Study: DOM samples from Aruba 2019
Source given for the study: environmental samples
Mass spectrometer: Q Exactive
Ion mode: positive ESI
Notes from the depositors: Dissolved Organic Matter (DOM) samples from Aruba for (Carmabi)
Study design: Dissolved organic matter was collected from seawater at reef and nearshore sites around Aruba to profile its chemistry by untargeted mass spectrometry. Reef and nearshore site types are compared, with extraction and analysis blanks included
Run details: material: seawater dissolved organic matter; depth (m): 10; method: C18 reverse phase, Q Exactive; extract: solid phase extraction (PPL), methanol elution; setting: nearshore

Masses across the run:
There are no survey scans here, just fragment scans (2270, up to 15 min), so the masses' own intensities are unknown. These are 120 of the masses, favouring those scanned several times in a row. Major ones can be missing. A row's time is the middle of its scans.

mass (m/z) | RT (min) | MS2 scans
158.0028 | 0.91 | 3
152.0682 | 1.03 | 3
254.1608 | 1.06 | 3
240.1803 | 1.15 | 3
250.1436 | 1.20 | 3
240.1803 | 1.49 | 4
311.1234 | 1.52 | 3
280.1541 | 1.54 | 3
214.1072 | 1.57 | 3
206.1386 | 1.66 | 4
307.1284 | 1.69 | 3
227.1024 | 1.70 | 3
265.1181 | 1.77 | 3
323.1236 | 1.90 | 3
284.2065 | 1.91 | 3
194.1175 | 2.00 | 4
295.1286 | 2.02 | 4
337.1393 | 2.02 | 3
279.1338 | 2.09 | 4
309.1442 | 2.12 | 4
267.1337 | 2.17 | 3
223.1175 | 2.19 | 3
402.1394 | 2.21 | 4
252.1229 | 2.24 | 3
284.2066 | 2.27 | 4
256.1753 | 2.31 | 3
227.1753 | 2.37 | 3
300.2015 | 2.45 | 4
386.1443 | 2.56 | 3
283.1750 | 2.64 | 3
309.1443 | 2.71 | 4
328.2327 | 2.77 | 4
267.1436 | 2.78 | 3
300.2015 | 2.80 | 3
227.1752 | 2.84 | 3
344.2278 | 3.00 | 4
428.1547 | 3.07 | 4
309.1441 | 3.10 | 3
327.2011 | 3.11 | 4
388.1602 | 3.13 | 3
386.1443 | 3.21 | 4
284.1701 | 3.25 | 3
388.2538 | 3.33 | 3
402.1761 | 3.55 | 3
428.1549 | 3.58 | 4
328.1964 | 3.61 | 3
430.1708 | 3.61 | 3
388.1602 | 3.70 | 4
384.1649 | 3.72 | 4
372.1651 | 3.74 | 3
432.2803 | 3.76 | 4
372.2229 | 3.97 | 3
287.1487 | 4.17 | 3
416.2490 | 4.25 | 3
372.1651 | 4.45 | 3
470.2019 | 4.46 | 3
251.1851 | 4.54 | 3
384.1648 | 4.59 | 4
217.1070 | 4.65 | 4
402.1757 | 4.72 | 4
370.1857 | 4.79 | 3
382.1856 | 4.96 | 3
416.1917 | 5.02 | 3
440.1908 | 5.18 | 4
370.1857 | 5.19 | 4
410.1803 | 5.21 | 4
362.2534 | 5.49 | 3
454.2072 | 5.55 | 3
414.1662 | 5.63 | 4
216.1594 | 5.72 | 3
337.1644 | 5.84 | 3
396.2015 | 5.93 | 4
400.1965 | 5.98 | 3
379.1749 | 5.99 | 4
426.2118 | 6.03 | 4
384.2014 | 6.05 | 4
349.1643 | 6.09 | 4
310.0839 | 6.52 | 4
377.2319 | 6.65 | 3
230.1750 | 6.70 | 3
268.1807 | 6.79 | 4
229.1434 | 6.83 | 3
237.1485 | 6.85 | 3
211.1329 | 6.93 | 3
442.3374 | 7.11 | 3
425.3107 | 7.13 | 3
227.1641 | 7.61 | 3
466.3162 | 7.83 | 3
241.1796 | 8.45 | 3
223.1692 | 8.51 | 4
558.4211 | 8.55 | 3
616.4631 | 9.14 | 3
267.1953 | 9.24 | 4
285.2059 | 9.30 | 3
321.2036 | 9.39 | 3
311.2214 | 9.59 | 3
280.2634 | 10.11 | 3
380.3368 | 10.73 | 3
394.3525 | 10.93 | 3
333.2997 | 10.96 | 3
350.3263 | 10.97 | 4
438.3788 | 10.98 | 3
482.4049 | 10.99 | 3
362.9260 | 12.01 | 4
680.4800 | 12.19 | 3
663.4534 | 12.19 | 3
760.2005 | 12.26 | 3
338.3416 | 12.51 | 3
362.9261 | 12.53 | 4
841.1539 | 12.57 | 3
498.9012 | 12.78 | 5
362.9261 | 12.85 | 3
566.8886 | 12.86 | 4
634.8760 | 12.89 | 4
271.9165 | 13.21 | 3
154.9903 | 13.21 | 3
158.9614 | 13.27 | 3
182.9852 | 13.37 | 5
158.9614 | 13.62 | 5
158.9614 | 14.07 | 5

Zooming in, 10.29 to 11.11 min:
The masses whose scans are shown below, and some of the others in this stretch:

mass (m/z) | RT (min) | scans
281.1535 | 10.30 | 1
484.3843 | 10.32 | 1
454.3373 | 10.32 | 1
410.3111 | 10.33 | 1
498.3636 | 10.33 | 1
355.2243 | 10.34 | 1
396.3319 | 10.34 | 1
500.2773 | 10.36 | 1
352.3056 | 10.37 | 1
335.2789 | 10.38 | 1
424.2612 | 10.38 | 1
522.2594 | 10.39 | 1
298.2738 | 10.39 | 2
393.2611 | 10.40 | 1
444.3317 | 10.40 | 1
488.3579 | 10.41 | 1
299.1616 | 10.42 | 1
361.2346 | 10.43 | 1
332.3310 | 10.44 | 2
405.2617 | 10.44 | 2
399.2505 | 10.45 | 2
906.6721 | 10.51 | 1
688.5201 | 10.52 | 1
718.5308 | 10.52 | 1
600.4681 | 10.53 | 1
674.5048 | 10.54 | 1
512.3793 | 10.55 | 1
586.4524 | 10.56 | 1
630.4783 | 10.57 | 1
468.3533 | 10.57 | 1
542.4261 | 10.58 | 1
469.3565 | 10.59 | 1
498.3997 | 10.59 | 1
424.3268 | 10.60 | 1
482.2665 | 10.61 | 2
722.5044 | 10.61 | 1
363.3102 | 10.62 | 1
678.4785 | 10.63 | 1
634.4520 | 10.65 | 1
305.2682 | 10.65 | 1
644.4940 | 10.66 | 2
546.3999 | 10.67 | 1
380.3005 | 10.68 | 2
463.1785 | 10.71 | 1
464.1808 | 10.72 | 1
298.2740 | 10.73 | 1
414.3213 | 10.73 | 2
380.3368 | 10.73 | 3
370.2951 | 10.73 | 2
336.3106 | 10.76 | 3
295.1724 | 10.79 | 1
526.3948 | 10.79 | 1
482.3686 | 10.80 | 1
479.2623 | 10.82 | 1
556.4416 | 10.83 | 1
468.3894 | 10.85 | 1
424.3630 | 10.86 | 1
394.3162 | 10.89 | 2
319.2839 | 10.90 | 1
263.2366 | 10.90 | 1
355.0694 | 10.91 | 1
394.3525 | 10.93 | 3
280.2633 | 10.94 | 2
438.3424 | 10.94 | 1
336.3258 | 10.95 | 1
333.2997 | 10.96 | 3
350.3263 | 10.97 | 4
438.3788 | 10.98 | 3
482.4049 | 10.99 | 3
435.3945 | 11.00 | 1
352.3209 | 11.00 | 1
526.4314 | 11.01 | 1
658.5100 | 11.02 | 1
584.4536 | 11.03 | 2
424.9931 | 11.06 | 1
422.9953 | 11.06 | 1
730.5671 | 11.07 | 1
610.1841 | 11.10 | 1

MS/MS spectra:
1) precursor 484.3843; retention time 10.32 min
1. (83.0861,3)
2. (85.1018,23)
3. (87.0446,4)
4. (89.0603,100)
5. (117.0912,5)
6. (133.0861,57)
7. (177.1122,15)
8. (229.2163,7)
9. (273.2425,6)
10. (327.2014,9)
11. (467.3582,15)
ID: Tentatively CCCCCCCCCCOCCOCCOCCOCCOCCOCCOCCO or a related isomer (C24H50O8, [M+NH4]+).
Fragment ions:
- 467.3582 C24H51O8+ (NH3 lost)
- 327.2014 C14H31O8+ (C10H23N lost)
- 229.2163 C14H29O2+
- 177.1122 C8H17O4+
- 133.0861 C6H13O3+
- 117.0912 C6H13O2+
- 89.0603 C4H9O2+
- 85.1018 C6H13+

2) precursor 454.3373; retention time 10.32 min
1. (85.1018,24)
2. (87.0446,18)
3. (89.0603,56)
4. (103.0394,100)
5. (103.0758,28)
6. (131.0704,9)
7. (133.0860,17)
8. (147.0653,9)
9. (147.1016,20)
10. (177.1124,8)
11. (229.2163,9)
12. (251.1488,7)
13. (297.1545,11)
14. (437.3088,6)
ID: Tentatively CCCCCCCCCCOCCOCCOCCOCCOCCOCC(=O)O or a related isomer (C22H44O8, [M+NH4]+). Likely class: Carboxylic acids and derivatives.
Fragment ions:
- 297.1545 C12H25O8+ (C10H23N lost)
- 251.1488 C11H23O6+
- 229.2163 C14H29O2+
- 177.1124 C8H17O4+
- 147.1016 C7H15O3+
- 147.0653 C6H11O4+
- 133.0860 C6H13O3+
- 131.0704 C6H11O3+
- 103.0758 C5H11O2+
- 103.0394 C4H7O3+
- 89.0603 C4H9O2+
- 87.0446 C4H7O2+
- 85.1018 C6H13+

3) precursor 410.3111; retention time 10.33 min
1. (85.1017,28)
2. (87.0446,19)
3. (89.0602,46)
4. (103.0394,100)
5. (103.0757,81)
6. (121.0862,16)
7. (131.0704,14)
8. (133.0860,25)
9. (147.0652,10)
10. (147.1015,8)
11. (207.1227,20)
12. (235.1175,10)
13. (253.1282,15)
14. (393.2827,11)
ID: Tentatively 2-[2-[2-[2-(2-decoxyethoxy)ethoxy]ethoxy]ethoxy]acetic acid, CCCCCCCCCCOCCOCCOCCOCCOCC(=O)O or a related isomer (C20H40O7, [M+NH4]+). Likely class: Carboxylic acids and derivatives.
Fragment ions:
- 253.1282 C10H21O7+ (C10H23N lost)
- 207.1227 C9H19O5+
- 147.1015 C7H15O3+
- 147.0652 C6H11O4+
- 133.0860 C6H13O3+
- 131.0704 C6H11O3+
- 121.0862 C5H13O3+
- 103.0757 C5H11O2+
- 103.0394 C4H7O3+
- 89.0602 C4H9O2+
- 87.0446 C4H7O2+
- 85.1017 C6H13+

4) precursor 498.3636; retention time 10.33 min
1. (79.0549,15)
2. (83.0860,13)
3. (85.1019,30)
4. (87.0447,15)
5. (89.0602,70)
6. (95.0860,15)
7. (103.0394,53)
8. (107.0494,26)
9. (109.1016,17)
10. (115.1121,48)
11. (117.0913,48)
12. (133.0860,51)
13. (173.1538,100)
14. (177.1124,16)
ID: Tentatively CCCCCCCCCCOCCOCCOCCOCCOCCOCCOCC(=O)O or a related isomer (C24H48O9, [M+NH4]+). A better scan would help confirm this.
Fragment ions:
- 177.1124 C8H17O4+
- 173.1538 C10H21O2+
- 133.0860 C6H13O3+
- 117.0913 C6H13O2+
- 115.1121 C7H15O+
- 109.1016 C8H13+
- 107.0494 C7H7O+
- 103.0394 C4H7O3+
- 95.0860 C7H11+
- 89.0602 C4H9O2+
- 87.0447 C4H7O2+
- 85.1019 C6H13+
- 83.0860 C6H11+
- 79.0549 C6H7+

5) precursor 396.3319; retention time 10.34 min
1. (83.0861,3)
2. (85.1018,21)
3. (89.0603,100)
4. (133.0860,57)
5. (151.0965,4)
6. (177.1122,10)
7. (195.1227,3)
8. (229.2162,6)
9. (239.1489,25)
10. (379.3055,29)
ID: Tentatively 2-[2-[2-[2-(2-decoxyethoxy)ethoxy]ethoxy]ethoxy]ethanol, CCCCCCCCCCOCCOCCOCCOCCOCCO or a related isomer (C20H42O6, [M+NH4]+). Likely class: Organooxygen compounds.
Fragment ions:
- 379.3055 C20H43O6+ (NH3 lost)
- 239.1489 C10H23O6+ (C10H23N lost)
- 177.1122 C8H17O4+
- 151.0965 C6H15O4+
- 133.0860 C6H13O3+
- 89.0603 C4H9O2+
- 85.1018 C6H13+

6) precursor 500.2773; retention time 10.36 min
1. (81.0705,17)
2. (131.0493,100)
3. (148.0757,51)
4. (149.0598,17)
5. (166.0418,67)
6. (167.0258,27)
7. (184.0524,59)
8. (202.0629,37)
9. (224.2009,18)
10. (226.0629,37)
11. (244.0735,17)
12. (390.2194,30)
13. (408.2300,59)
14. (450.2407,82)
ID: Formula only (level 4): C25H42NO7P, [M+H]+.
Fragment ions:
- 450.2407 C24H37NO5P+
- 408.2300 C22H35NO4P+ (C3H8O3 lost)
- 390.2194 C22H33NO3P+
- 244.0735 C10H15NO4P+
- 226.0629 C10H13NO3P+
- 224.2009 C14H26NO+
- 202.0629 C8H13NO3P+
- 149.0598 C9H9O2+
- 148.0757 C9H10NO+
- 131.0493 C9H7O+
- 81.0705 C6H9+

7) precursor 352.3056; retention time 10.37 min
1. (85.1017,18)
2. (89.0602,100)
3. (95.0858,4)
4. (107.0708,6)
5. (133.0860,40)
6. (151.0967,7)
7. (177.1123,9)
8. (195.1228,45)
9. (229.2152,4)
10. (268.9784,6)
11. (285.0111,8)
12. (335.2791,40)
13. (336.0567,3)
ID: Losses from the precursor: NH3 to 335.2791. Low-mass fragments fit 151.0967 C6H15O4+, 133.0860 C6H13O3+, 107.0708 C4H11O3+, 89.0602 C4H9O2+, 85.1017 C6H13+. Possible markers: 133.0860 (polyethylene glycol unit), 89.0602 (polyethylene glycol unit). Formula: undetermined. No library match.

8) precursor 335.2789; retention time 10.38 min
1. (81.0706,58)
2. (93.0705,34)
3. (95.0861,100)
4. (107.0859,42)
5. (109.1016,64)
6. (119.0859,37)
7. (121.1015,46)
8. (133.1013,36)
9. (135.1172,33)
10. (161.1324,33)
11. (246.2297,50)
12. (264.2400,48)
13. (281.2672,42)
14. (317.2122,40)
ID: Likely formula C18H38O5 ([M+H]+, ion C18H39O5+). Likely class: Organooxygen compounds. A better scan would help confirm this.
Fragment ions:
- 161.1324 C12H17+
- 135.1172 C10H15+
- 133.1013 C10H13+
- 121.1015 C9H13+
- 119.0859 C9H11+
- 109.1016 C8H13+
- 107.0859 C8H11+
- 95.0861 C7H11+
- 93.0705 C7H9+
- 81.0706 C6H9+
Possible structures for C18H38O5 [M+H]+ (probability):
- 2-[2-[2-(2-decoxyethoxy)ethoxy]ethoxy]ethanol, CCCCCCCCCCOCCOCCOCCOCCO, p=0.23
- other, p=0.77

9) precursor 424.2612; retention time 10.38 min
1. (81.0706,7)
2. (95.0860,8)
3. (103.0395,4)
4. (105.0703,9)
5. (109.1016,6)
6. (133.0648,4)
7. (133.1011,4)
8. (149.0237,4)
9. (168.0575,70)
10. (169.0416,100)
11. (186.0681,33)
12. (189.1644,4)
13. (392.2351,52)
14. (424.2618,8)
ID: Tentatively Malyngamide K, CCCCCCCC(CC=CCCC(=O)NCC(=CCl)C1=CCCCC1=O)OC or a related isomer (C24H38ClNO3, [M+H]+).
Fragment ions:
- 424.2618 precursor
- 392.2351 C23H35ClNO2+ (CH4O lost)
- 186.0681 C9H13ClNO+
- 169.0416 C9H10ClO+
- 168.0575 C9H11ClN+
- 133.0648 C9H9O+
- 109.1016 C8H13+
- 105.0703 C8H9+
- 95.0860 C7H11+
- 81.0706 C6H9+

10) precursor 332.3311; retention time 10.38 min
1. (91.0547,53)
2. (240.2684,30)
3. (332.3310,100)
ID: [M]+ of C23H42N: Benzyl-dimethyl-tetradecylammonium, CCCCCCCCCCCCCC[N+](C)(C)Cc1ccccc1, or an isomer much like it. Likely class: Benzene and substituted derivatives.
Fragment ions:
- 332.3310 precursor
- 240.2684 C16H34N+ (C7H8 lost)
- 91.0547 C7H7+

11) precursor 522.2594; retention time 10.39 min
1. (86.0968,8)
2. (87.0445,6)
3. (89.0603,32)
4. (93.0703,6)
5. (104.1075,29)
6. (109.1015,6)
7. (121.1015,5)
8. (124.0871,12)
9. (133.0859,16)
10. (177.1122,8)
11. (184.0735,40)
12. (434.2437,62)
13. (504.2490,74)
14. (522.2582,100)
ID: Comes out with scan 6, and the two masses fit one molecule, C25H42NO7P, as [M+H]+ there and [M+Na]+ here. Going by this scan only: Losses from the precursor: H2O to 504.2490. Ranked ion formulas (unconfirmed): C29H36N3O6+ 0.71; C25H42NNaO7P+ 0.29. The first would be C29H35N3O6 as [M+H]+. If C29H36N3O6+: assigned product ions: 504.2490 C29H34N3O5+, 434.2437 C26H32N3O3+, 124.0871 C6H10N3+, 121.1015 C9H13+, 109.1015 C8H13+, 104.1075 C5H14NO+, 93.0703 C7H9+, 87.0445 C4H7O2+, 86.0968 C5H12N+. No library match.

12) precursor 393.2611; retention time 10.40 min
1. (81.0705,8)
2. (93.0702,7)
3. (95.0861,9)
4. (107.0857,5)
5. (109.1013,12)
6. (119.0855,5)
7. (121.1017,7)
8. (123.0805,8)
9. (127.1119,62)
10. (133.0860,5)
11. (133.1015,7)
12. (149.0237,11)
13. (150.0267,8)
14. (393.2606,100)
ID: Tentative composition C21H38NaO5+. Another ion of the same compound would help confirm this.
Fragment ions:
- 393.2606 precursor
- 133.1015 C10H13+
- 127.1119 C8H15O+
- 123.0805 C8H11O+
- 121.1017 C9H13+
- 119.0855 C9H11+
- 109.1013 C8H13+
- 107.0857 C8H11+
- 95.0861 C7H11+
- 93.0702 C7H9+
- 81.0705 C6H9+

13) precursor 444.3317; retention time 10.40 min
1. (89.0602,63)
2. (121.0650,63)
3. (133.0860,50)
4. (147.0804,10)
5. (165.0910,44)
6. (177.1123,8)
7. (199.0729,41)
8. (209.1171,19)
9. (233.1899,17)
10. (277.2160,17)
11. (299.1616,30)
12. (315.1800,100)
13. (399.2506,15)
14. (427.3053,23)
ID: Tentatively CC(C)(C)CC(C)(C)c1ccc(OCCOCCOCCOCCOCCO)cc1 or a related isomer (C24H42O6, [M+NH4]+).
Fragment ions:
- 427.3053 C24H43O6+ (NH3 lost)
- 315.1800 C16H27O6+ (C8H19N lost)
- 233.1899 C16H25O+
- 209.1171 C12H17O3+
- 165.0910 C10H13O2+
- 147.0804 C10H11O+
- 121.0650 C8H9O+
Possible structures for C24H42O6 [M+NH4]+ (probability):
- CC(C)(C)CC(C)(C)c1ccc(OCCOCCOCCOCCOCCO)cc1, p=0.35
- other, p=0.65

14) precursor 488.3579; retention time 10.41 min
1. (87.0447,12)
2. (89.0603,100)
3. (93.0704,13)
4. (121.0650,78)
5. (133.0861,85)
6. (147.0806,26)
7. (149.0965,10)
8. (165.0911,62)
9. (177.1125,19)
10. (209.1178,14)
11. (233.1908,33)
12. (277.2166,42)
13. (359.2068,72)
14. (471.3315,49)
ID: [M+NH4]+ of C26H46O7, probably CC(C)(C)CC(C)(C)c1ccc(OCCOCCOCCOCCOCCOCCO)cc1.
Fragment ions:
- 471.3315 C26H47O7+ (NH3 lost)
- 359.2068 C18H31O7+ from *c1ccc(OCCOCCOCCOCCOCCOCCO)cc1
- 233.1908 C16H25O+ from *CCOc1ccc(C(C)(C)CC(C)(C)C)cc1
- 209.1178 C12H17O3+
- 165.0911 C10H13O2+
- 149.0965 C10H13O+
- 147.0806 C10H11O+
- 121.0650 C8H9O+
- 93.0704 C7H9+
- 87.0447 C4H7O2+
Possible structures for C26H46O7 [M+NH4]+ (probability):
- CC(C)(C)CC(C)(C)c1ccc(OCCOCCOCCOCCOCCOCCO)cc1, p=0.76
- other, p=0.24

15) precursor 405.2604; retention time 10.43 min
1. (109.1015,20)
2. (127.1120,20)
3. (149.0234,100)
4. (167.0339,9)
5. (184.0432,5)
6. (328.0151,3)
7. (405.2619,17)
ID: Tentatively Triton X-45(n=4), CC(C)(C)CC(C)(C)c1ccc(OCCOCCOCCOCCO)cc1 or a related isomer (C22H38O5, [M+Na]+). Likely class: Benzene and substituted derivatives. Another ion of the same compound would help confirm this.
Fragment ions:
- 405.2619 precursor
- 167.0339 C8H7O4+
- 149.0234 C8H5O3+
- 127.1120 C8H15O+
- 109.1015 C8H13+

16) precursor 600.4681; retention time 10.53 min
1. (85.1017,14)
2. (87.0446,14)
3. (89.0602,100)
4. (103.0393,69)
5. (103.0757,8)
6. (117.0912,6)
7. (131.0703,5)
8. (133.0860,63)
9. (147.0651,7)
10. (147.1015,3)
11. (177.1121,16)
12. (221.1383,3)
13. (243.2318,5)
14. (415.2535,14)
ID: [M+NH4]+ of C30H62O10; probably Polidocanol, CCCCCCCCCCCCOCCOCCOCCOCCOCCOCCOCCOCCOCCO or a near isomer.
Fragment ions:
- 415.2535 C18H39O10+ (C12H27N lost)
- 243.2318 C15H31O2+
- 177.1121 C8H17O4+
- 147.0651 C6H11O4+
- 133.0860 C6H13O3+
- 131.0703 C6H11O3+
- 117.0912 C6H13O2+
- 103.0757 C5H11O2+
- 103.0393 C4H7O3+
- 89.0602 C4H9O2+
- 87.0446 C4H7O2+
- 85.1017 C6H13+

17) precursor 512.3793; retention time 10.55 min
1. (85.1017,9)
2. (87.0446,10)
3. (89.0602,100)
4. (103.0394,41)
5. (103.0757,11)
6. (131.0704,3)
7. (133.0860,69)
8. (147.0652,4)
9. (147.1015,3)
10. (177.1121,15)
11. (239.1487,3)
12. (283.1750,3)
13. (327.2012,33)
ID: Likely formula C25H50O9 ([M+NH4]+, ion C25H54NO9+).
Fragment ions:
- 327.2012 C14H31O8+ (C11H23NO lost)
- 177.1121 C8H17O4+
- 133.0860 C6H13O3+
- 103.0757 C5H11O2+
- 103.0394 C4H7O3+
- 89.0602 C4H9O2+
- 87.0446 C4H7O2+
- 85.1017 C6H13+
Possible structures for C25H50O9 [M+NH4]+ (probability):
- CCCCCCCCCCCOCCOCCOCCOCCOCCOCCOCC(=O)O, p=0.43
- other, p=0.57

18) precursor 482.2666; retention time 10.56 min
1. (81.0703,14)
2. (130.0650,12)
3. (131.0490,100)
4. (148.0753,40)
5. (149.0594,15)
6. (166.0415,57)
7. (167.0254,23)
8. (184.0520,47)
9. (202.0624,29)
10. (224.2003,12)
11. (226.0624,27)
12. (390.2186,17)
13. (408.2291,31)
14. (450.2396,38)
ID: Tentatively Malyngamide D acetate, CCCCCCCC(CC=CCCC(=O)NCC(=CCl)C1=CCCC(OC(C)=O)C1=O)OC or a related isomer (C26H40ClNO5, [M+H]+).
Fragment ions:
- 226.0624 C11H13ClNO2+
- 224.2003 C14H26NO+
- 202.0624 C9H13ClNO2+
- 184.0520 C9H11ClNO+
- 167.0254 C9H8ClO+
- 166.0415 C9H9ClN+
- 149.0594 C9H9O2+
- 148.0753 C9H10NO+
- 131.0490 C9H7O+
- 130.0650 C9H8N+
- 81.0703 C6H9+
Possible structures for C26H40ClNO5 [M+H]+ (probability):
- Malyngamide D acetate, CCCCCCCC(CC=CCCC(=O)NCC(=CCl)C1=CCCC(OC(C)=O)C1=O)OC, p=0.36
- other, p=0.64

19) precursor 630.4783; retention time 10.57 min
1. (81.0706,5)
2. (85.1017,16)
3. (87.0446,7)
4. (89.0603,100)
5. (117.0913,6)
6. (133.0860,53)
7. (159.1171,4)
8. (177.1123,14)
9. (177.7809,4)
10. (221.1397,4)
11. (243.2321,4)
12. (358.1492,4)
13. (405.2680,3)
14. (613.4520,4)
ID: Tentative composition C31H68NO11+. Likely class: Organooxygen compounds.
Fragment ions:
- 613.4520 C31H65O11+ (NH3 lost)
- 243.2321 C15H31O2+
- 221.1397 C10H21O5+
- 177.1123 C8H17O4+
- 133.0860 C6H13O3+
- 117.0913 C6H13O2+
- 89.0603 C4H9O2+
- 87.0446 C4H7O2+
- 85.1017 C6H13+
- 81.0706 C6H9+

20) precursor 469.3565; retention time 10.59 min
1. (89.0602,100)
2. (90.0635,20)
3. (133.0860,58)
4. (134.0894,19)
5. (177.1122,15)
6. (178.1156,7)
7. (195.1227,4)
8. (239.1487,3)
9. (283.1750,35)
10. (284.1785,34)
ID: Likely formula C23H46O8 ([M+NH4]+, ion C23H50NO8+). What was isolated is the M+1 isotope of that ion.

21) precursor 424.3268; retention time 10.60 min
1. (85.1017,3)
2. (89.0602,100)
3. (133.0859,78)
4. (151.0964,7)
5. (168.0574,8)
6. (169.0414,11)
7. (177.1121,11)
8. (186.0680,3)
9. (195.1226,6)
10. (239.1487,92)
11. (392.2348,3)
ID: Likely formula C21H42O7 ([M+NH4]+, ion C21H46NO7+). Likely class: Carboxylic acids and derivatives.
Fragment ions:
- 239.1487 C10H23O6+ (C11H23NO lost)
- 195.1226 C8H19O5+
- 177.1121 C8H17O4+
- 151.0964 C6H15O4+
- 133.0859 C6H13O3+
- 89.0602 C4H9O2+

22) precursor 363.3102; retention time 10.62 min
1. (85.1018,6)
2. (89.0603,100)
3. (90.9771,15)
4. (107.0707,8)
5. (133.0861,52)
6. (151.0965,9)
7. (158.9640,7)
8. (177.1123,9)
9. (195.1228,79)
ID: Likely formula C20H42O5 ([M+H]+, ion C20H43O5+).
Fragment ions:
- 195.1228 C8H19O5+ (C12H24 lost)
- 151.0965 C6H15O4+
- 107.0707 C4H11O3+
- 85.1018 C6H13+

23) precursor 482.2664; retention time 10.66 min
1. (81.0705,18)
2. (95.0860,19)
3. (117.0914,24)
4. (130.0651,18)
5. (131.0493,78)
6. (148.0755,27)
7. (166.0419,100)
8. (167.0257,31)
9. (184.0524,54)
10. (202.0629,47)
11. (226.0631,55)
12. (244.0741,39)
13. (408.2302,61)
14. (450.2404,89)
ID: Tentatively Malyngamide D acetate, CCCCCCCC(CC=CCCC(=O)NCC(=CCl)C1=CCCC(OC(C)=O)C1=O)OC or a related isomer (C26H40ClNO5, [M+H]+).
Fragment ions:
- 450.2404 C25H37ClNO4+ (CH4O lost)
- 408.2302 C23H35ClNO3+ (C3H6O2 lost)
- 244.0741 C11H15ClNO3+
- 226.0631 C11H13ClNO2+
- 202.0629 C9H13ClNO2+
- 184.0524 C9H11ClNO+
- 167.0257 C9H8ClO+
- 166.0419 C9H9ClN+
- 148.0755 C9H10NO+
- 131.0493 C9H7O+
- 130.0651 C9H8N+
- 117.0914 C6H13O2+
- 95.0860 C7H11+
- 81.0705 C6H9+
Possible structures for C26H40ClNO5 [M+H]+ (probability):
- Malyngamide D acetate, CCCCCCCC(CC=CCCC(=O)NCC(=CCl)C1=CCCC(OC(C)=O)C1=O)OC, p=0.36
- other, p=0.64

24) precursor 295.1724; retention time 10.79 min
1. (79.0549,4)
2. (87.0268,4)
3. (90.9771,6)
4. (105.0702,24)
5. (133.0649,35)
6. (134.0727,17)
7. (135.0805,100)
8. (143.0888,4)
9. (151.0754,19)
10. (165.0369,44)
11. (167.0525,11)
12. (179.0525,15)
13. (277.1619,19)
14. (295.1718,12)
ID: Tentative composition C17H27O2S+.
Fragment ions:
- 295.1718 precursor
- 277.1619 C17H25OS+ (H2O lost)
- 179.0525 C10H11OS+ (C7H16O lost)
- 167.0525 C9H11OS+ (C8H16O lost)
- 165.0369 C9H9OS+ (C8H18O lost)
- 151.0754 C9H11O2+ (C8H16S lost)
- 135.0805 C9H11O+ (C8H16OS lost)
- 134.0727 C9H10O+•
- 133.0649 C9H9O+ (C8H18OS lost)
- 105.0702 C8H9+ (C9H18O2S lost)

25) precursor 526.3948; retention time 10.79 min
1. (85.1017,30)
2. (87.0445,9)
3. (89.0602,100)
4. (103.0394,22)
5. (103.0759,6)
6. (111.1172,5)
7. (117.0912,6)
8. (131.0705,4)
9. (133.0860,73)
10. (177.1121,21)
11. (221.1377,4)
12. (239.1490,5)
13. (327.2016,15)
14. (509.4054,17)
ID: Likely formula C26H52O9 ([M+NH4]+, ion C26H56NO9+).
Fragment ions:
- 327.2016 C14H31O8+ (C12H25NO lost)
- 239.1490 C10H23O6+
- 177.1121 C8H17O4+
- 133.0860 C6H13O3+
- 131.0705 C6H11O3+
- 117.0912 C6H13O2+
- 111.1172 C8H15+
- 103.0759 C5H11O2+
- 103.0394 C4H7O3+
- 89.0602 C4H9O2+
- 87.0445 C4H7O2+
- 85.1017 C6H13+
Possible structures for C26H52O9 [M+NH4]+ (probability):
- CCCCCCCCCCCCOCCOCCOCCOCCOCCOCCOCC(=O)O, p=0.18
- other, p=0.82

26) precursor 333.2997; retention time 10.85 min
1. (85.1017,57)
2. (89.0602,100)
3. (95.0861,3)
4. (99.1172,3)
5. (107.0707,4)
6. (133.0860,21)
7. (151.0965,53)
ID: The ion is C19H41O4+.
Fragment ions:
- 151.0965 C6H15O4+ (C13H26 lost)
- 107.0707 C4H11O3+
- 85.1017 C6H13+

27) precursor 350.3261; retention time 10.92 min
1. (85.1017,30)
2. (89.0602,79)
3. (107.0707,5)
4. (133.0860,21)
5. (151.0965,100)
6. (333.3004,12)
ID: Tentatively 2-[2-(2-tridecoxyethoxy)ethoxy]ethanol, CCCCCCCCCCCCCOCCOCCOCCO or a related isomer (C19H40O4, [M+NH4]+).
Fragment ions:
- 333.3004 C19H41O4+ (NH3 lost)
- 151.0965 C6H15O4+ (C13H29N lost)
- 107.0707 C4H11O3+
- 85.1017 C6H13+

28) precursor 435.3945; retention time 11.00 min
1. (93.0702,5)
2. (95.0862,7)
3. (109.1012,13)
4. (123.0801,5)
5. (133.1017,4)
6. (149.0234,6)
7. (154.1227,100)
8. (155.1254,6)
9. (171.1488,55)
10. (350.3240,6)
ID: The ion is C27H51N2O2+.
Fragment ions:
- 171.1488 C9H19N2O+
- 154.1227 C9H16NO+
- 133.1017 C10H13+
- 123.0801 C8H11O+
- 109.1012 C8H13+
- 95.0862 C7H11+
- 93.0702 C7H9+

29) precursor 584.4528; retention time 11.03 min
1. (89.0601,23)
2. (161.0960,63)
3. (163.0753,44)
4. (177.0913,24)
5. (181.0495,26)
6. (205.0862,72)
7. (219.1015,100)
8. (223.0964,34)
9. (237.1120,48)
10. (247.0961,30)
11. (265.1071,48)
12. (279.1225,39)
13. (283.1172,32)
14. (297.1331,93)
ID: Likely formula C33H58O7 ([M+NH4]+, ion C33H62NO7+).
Fragment ions:
- 297.1331 C15H21O6+
- 283.1172 C14H19O6+
- 279.1225 C15H19O5+
- 265.1071 C14H17O5+
- 247.0961 C14H15O4+
- 237.1120 C13H17O4+
- 223.0964 C12H15O4+
- 219.1015 C13H15O3+
- 205.0862 C12H13O3+
- 181.0495 C9H9O4+
- 177.0913 C11H13O2+
- 163.0753 C10H11O2+
- 161.0960 C11H13O+

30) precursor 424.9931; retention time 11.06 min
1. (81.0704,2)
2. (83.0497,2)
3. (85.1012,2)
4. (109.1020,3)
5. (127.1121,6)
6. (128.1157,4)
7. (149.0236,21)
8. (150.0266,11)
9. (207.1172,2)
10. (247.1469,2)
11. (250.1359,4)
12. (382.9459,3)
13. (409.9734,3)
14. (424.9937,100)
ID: Low-mass fragments fit 127.1121 C8H15O+, 85.1012 C6H13+, 83.0497 C5H7O+, 81.0704 C6H9+. Formula: undetermined. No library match.

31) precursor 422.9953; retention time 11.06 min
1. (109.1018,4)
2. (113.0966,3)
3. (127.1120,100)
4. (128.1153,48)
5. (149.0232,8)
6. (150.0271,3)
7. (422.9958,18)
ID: Low-mass fragments fit 149.0232 C8H5O3+, 127.1120 C8H15O+. Formula: undetermined. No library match.

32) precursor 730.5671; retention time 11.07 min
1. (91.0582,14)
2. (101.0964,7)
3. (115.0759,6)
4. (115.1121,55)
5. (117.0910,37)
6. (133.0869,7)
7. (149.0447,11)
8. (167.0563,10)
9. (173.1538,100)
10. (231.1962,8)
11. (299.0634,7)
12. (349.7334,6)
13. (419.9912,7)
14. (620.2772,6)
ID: Likely formula C37H76O12 ([M+NH4]+, ion C37H80NO12+).
Fragment ions:
- 231.1962 C13H27O3+
- 173.1538 C10H21O2+
- 167.0563 C5H11O6+
- 149.0447 C5H9O5+
- 133.0869 C6H13O3+
- 117.0910 C6H13O2+
- 115.1121 C7H15O+
- 115.0759 C6H11O2+
- 101.0964 C6H13O+
Possible structures for C37H76O12 [M+NH4]+ (probability):
- CCCCOCC(C)OCC(C)OCC(C)OCC(C)OCC(C)OCC(C)OCC(C)OCC(C)OCC(C)OCC(C)OCC(C)O, p=0.16
- CCCCOC(C)COC(C)COC(C)COC(C)COC(C)COC(C)COC(C)COC(C)COC(C)COC(C)COC(C)CO, p=0.09
- other, p=0.75

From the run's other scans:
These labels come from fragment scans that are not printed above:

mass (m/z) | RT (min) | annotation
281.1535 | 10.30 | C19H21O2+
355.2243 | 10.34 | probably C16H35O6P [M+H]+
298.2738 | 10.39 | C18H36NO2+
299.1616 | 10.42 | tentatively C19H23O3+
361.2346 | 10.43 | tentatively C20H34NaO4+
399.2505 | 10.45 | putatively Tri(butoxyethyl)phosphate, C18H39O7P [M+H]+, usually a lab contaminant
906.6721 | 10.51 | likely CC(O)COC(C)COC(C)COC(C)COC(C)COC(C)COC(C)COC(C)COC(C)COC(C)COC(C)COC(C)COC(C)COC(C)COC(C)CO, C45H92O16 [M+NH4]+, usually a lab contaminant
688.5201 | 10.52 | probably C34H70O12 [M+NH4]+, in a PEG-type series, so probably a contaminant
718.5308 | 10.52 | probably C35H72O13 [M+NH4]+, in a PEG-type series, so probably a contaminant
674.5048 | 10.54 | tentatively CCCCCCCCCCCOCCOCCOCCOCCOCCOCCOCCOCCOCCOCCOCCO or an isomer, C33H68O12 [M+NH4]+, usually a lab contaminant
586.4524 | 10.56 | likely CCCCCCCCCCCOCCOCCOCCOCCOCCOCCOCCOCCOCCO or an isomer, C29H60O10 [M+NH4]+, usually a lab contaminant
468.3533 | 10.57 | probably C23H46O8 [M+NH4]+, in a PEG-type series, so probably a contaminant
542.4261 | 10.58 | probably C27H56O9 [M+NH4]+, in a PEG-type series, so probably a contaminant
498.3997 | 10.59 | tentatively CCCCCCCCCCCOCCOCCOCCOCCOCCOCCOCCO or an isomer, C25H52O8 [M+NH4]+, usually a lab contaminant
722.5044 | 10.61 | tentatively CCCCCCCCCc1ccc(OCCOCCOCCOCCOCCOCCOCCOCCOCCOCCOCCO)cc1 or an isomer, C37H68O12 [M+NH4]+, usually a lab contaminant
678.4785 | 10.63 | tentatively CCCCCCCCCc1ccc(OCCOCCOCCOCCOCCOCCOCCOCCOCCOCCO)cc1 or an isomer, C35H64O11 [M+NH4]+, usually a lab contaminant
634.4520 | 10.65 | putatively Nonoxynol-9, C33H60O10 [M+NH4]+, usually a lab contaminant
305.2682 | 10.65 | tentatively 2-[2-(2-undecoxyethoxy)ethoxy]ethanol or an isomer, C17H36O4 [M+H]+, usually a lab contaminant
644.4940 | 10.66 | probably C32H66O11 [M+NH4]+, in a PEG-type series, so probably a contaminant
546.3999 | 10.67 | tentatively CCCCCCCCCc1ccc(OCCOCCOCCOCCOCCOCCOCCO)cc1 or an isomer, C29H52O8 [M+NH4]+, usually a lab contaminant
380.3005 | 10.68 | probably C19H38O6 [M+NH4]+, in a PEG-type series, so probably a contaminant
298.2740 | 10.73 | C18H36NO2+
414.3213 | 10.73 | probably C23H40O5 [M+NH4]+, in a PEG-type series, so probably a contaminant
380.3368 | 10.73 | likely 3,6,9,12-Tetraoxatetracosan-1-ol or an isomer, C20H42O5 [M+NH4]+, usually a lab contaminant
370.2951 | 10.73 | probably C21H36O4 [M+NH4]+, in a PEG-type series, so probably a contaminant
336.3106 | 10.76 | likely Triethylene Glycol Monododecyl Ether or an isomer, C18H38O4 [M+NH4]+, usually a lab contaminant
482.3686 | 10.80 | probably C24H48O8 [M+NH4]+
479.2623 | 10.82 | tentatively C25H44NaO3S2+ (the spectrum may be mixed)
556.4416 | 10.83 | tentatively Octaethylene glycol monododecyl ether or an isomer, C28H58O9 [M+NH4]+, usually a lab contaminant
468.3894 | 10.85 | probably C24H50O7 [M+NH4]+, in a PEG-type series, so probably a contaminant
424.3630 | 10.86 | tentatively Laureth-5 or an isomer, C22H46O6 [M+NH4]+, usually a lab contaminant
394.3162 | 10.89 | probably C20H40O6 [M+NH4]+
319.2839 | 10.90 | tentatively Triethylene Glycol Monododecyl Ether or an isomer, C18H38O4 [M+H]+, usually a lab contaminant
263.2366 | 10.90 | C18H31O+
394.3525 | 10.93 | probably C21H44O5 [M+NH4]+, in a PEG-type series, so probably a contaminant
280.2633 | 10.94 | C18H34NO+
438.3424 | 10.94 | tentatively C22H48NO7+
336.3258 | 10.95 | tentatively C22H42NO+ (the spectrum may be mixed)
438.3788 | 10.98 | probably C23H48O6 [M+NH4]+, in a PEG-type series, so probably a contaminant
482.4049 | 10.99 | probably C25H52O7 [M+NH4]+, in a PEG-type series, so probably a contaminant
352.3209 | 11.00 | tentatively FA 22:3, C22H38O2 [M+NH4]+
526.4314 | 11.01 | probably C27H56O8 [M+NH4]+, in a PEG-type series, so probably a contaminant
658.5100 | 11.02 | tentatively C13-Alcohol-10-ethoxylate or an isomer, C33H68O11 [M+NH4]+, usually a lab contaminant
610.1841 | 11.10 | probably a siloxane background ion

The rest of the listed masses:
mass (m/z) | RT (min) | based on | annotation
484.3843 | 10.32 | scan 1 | tentatively CCCCCCCCCCOCCOCCOCCOCCOCCOCCOCCO or an isomer, C24H50O8 [M+NH4]+, usually a lab contaminant
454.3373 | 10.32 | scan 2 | tentatively CCCCCCCCCCOCCOCCOCCOCCOCCOCC(=O)O or an isomer, C22H44O8 [M+NH4]+, usually a lab contaminant
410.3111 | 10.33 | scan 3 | tentatively 2-[2-[2-[2-(2-decoxyethoxy)ethoxy]ethoxy]ethoxy]acetic acid or an isomer, C20H40O7 [M+NH4]+, usually a lab contaminant
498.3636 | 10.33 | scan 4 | tentatively CCCCCCCCCCOCCOCCOCCOCCOCCOCCOCC(=O)O or an isomer, C24H48O9 [M+NH4]+, usually a lab contaminant
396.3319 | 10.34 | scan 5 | tentatively 2-[2-[2-[2-(2-decoxyethoxy)ethoxy]ethoxy]ethoxy]ethanol or an isomer, C20H42O6 [M+NH4]+, usually a lab contaminant
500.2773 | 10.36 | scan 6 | probably C25H42NO7P [M+H]+
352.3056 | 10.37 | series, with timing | probably [M+NH4]+ of the molecule that gives 335.2789 (C18H38O5)
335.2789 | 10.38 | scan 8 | probably C18H38O5 [M+H]+
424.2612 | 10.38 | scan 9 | tentatively Malyngamide K or an isomer, C24H38ClNO3 [M+H]+
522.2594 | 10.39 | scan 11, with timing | probably [M+Na]+ of the molecule that gives 500.2773 (C25H42NO7P)
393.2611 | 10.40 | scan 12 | tentatively C21H38NaO5+
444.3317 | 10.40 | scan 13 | tentatively CC(C)(C)CC(C)(C)c1ccc(OCCOCCOCCOCCOCCO)cc1 or an isomer, C24H42O6 [M+NH4]+, usually a lab contaminant
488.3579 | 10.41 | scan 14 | likely CC(C)(C)CC(C)(C)c1ccc(OCCOCCOCCOCCOCCOCCO)cc1, C26H46O7 [M+NH4]+, usually a lab contaminant
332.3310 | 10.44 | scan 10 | Benzyl-dimethyl-tetradecylammonium or an isomer, C23H42N [M]+, usually a lab contaminant
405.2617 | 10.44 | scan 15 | tentatively Triton X-45(n=4) or an isomer, C22H38O5 [M+Na]+, usually a lab contaminant
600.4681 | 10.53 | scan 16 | likely Polidocanol or an isomer, C30H62O10 [M+NH4]+, usually a lab contaminant
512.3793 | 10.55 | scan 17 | probably C25H50O9 [M+NH4]+, in a PEG-type series, so probably a contaminant
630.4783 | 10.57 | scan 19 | tentatively C31H68NO11+, in a PEG-type series, so probably a contaminant
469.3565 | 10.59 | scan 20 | perhaps an isotope peak of C23H50NO8+
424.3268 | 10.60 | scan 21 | probably C21H42O7 [M+NH4]+, in a PEG-type series, so probably a contaminant
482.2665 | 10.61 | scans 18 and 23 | tentatively Malyngamide D acetate or an isomer, C26H40ClNO5 [M+H]+
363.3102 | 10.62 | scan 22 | probably C20H42O5 [M+H]+
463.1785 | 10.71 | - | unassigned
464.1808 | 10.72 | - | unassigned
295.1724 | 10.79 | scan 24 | tentatively C17H27O2S+
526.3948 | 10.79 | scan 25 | probably C26H52O9 [M+NH4]+
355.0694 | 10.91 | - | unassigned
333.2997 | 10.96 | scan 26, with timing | probably [M+H]+ of the molecule that gives 350.3263 (tentatively 2-[2-(2-tridecoxyethoxy)ethoxy]ethanol or an isomer), usually a lab contaminant
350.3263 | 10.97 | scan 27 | tentatively 2-[2-(2-tridecoxyethoxy)ethoxy]ethanol or an isomer, C19H40O4 [M+NH4]+, usually a lab contaminant
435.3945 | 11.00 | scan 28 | C27H51N2O2+
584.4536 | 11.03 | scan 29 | probably C33H58O7 [M+NH4]+
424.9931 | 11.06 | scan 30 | unassigned
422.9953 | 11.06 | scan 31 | unassigned
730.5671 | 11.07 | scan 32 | probably C37H76O12 [M+NH4]+

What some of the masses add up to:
- At 10.36 min, 2 masses probably come from one molecule, C25H42NO7P: 500.2773 [M+H]+ and 522.2594 [M+Na]+.
- At 10.38 min, 2 masses probably come from one molecule, C18H38O5: 335.2789 [M+H]+ and 352.3056 [M+NH4]+.
- At 10.97 min, 2 masses probably come from one molecule, tentatively 2-[2-(2-tridecoxyethoxy)ethoxy]ethanol or an isomer (C19H40O4), usually a lab contaminant: 350.3263 [M+NH4]+ and 333.2997 [M+H]+.